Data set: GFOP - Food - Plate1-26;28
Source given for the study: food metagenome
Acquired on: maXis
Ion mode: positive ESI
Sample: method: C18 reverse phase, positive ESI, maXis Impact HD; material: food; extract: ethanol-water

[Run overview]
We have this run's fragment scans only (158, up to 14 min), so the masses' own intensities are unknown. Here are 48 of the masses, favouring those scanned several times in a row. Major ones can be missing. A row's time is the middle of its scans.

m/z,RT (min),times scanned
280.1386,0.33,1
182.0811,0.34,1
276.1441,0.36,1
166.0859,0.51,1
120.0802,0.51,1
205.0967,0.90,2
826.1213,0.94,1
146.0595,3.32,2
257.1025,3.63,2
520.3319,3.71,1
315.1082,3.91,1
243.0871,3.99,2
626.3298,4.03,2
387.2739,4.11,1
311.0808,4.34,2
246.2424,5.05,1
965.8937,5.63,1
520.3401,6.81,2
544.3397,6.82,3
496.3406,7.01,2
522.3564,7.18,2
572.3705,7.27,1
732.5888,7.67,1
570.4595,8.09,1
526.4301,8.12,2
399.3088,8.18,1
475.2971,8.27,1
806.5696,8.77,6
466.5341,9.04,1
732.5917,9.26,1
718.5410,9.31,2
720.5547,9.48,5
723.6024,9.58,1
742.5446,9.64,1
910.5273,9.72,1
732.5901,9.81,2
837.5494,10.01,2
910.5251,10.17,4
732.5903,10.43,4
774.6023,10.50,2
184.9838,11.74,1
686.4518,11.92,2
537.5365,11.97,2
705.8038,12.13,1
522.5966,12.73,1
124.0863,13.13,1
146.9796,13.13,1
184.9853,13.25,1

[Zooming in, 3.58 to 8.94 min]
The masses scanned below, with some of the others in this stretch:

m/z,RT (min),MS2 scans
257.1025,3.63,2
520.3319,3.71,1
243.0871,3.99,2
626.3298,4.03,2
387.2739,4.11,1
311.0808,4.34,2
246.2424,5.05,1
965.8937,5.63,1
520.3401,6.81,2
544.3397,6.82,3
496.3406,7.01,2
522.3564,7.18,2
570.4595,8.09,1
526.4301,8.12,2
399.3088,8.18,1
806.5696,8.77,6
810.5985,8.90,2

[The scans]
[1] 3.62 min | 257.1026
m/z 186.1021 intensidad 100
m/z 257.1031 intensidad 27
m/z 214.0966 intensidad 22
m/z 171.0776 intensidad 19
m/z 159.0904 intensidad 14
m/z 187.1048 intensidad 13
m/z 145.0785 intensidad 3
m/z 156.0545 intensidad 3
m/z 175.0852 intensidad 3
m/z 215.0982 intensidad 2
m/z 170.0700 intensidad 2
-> Likely Lumiflavin, Cc1cc2nc3c(O)nc(=O)nc-3n(C)c2cc1C (C13H12N4O2, [M+H]+). Likely class: Pteridines and derivatives.
Assigned peaks: 159.0904: C10H11N2+; 171.0776: C10H9N3+•; 186.1021: C11H12N3+; 214.0966: C12H12N3O+; 257.1031: precursor
Ranked candidates for C13H12N4O2 [M+H]+: Lumiflavin, Cc1cc2nc3c(O)nc(=O)nc-3n(C)c2cc1C, p=0.80; other, p=0.20

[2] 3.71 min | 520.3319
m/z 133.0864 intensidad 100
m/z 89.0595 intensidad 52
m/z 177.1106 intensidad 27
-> Likely undecaethylene glycol, OCCOCCOCCOCCOCCOCCOCCOCCOCCOCCOCCO (C22H46O12, [M+NH4]+).

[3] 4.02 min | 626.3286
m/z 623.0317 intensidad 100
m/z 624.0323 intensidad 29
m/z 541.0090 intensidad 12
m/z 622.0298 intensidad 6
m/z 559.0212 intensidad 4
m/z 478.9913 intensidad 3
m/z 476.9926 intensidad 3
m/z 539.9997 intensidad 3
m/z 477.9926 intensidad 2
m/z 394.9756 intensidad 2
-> Best ion formula, uncertain: C31H44N7O7+. Some main peaks are unassigned, so the spectrum may be mixed.

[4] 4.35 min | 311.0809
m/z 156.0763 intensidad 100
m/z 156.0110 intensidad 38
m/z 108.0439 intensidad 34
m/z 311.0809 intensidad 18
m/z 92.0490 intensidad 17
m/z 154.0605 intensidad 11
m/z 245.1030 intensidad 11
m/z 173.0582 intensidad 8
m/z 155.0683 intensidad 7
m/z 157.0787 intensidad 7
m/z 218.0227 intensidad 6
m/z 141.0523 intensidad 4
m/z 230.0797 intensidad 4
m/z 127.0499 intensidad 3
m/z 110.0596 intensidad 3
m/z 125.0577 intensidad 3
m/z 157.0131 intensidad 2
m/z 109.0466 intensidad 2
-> Likely Sulfadimethoxine, COc1cc(NS(=O)(=O)c2ccc(N)cc2)nc(OC)n1 (C12H14N4O4S, [M+H]+). Likely class: Benzene and substituted derivatives.
Assigned peaks: 92.0490: C6H6N+ (*c1ccc(N)cc1); 108.0439: C6H6NO+; 154.0605: C6H8N3O2+ (*Nc1cc(OC)nc(OC)n1); 156.0110: C6H6NO2S+ (*S(=O)(=O)c1ccc(N)cc1); 156.0763: C6H10N3O2+ (*Nc1cc(OC)nc(OC)n1); 218.0227: C6H8N3O4S+ (*S(=O)(=O)Nc1cc(OC)nc(OC)n1); 245.1030: C12H13N4O2+; 311.0809: precursor
Ranked candidates for C12H14N4O4S [M+H]+: Sulfadimethoxine, COc1cc(NS(=O)(=O)c2ccc(N)cc2)nc(OC)n1, p=0.79; sulphamoprine, COc1cc(OC)nc(NS(=O)(=O)c2ccc(N)cc2)n1, p=0.09; Sulfadoxine, COc1ncnc(NS(=O)(=O)c2ccc(N)cc2)c1OC, p=0.05; other, p=0.07

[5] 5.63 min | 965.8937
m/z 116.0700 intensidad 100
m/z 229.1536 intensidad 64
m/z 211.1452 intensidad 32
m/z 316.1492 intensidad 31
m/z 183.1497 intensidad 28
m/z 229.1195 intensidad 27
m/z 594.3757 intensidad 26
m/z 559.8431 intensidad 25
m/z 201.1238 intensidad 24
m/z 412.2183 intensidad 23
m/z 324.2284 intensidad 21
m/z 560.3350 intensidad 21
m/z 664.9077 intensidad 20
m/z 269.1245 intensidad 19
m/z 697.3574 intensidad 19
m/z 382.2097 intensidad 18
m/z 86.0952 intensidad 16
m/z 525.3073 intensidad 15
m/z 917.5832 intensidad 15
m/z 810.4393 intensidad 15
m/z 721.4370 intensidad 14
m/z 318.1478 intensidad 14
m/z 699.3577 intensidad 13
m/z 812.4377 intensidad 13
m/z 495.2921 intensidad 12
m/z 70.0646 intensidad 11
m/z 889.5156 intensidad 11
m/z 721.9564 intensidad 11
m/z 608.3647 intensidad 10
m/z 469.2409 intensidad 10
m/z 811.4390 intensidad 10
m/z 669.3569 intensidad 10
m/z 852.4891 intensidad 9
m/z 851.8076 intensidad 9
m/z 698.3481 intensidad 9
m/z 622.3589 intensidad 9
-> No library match. No confident formula. By mass alone: 116.0700 C5H10NO2+, 86.0952 C5H12N+, 70.0646 C4H8N+.

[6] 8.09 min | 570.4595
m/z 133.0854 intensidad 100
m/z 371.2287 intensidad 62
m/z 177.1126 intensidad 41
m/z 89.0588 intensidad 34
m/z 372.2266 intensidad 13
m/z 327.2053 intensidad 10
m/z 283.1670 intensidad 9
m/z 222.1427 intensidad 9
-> Best ion formula, uncertain: C29H64NO9+. A better scan would help confirm this.
Assigned peaks: 89.0588: C4H9O2+; 133.0854: C6H13O3+

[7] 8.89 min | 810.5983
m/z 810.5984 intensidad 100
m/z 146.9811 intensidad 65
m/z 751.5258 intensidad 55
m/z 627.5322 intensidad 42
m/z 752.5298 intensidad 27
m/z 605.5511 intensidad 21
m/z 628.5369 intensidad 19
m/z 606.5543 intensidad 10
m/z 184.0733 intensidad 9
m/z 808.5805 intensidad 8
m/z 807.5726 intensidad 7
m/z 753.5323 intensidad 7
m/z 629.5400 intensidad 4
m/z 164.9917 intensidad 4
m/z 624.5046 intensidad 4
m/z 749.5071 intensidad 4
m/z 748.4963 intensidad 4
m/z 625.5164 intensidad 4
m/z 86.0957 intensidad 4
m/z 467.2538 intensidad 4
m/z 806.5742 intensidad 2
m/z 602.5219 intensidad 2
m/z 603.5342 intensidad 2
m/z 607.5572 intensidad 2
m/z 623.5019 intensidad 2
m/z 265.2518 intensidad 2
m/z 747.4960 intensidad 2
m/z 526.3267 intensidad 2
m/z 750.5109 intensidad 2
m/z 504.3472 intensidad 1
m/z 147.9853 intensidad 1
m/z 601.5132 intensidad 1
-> Composition C44H86NNaO8P+; not identified further. A better scan would help confirm this.
Assigned peaks: 86.0957: C5H12N+; 146.9811: C2H5NaO4P+; 164.9917: C2H7NaO5P+; 467.2538: C23H41NaO6P+; 624.5046: C35H72NNaO4P+; 751.5258: C41H77NaO8P+; 810.5984: precursor

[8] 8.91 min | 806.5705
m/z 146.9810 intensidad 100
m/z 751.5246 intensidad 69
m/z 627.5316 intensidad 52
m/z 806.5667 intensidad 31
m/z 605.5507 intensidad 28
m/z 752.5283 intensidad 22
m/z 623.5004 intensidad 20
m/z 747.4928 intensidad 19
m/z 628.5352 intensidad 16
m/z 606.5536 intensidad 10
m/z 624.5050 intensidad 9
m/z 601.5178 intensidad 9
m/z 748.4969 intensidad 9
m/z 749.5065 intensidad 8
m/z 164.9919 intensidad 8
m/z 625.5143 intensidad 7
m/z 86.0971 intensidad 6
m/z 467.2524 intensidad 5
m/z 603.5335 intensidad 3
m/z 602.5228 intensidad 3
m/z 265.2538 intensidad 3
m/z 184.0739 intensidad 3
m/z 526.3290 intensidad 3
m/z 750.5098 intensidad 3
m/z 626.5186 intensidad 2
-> Best ion formula, uncertain: C46H81NO8P+. Likely class: Glycerophospholipids.
Assigned peaks: 467.2524: C25H40O6P+; 601.5178: C39H69O4+; 627.5316: C41H71O4+; 747.4928: C43H72O8P+; 749.5065: C43H74O8P+; 751.5246: C43H76O8P+; 806.5667: precursor

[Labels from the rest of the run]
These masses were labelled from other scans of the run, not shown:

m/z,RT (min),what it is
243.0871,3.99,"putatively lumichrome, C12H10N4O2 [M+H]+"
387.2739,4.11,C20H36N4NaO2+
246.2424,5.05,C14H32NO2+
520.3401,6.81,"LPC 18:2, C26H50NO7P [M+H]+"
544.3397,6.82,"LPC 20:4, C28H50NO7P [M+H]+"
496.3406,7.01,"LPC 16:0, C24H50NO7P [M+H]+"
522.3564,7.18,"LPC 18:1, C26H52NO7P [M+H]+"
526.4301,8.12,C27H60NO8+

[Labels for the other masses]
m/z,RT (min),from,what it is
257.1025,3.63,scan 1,"likely Lumiflavin, C13H12N4O2 [M+H]+"
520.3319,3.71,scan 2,"likely undecaethylene glycol, C22H46O12 [M+NH4]+, usually a lab contaminant"
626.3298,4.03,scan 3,tentatively C31H44N7O7+ (the spectrum may be mixed)
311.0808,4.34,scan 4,"likely Sulfadimethoxine, C12H14N4O4S [M+H]+, often an added standard"
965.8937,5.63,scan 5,not assigned
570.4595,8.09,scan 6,tentatively C29H64NO9+
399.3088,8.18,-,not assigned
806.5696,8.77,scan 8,tentatively C46H81NO8P+
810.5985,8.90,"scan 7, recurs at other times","probably C44H86NNaO8P+ (perhaps background, or a peak's tail)"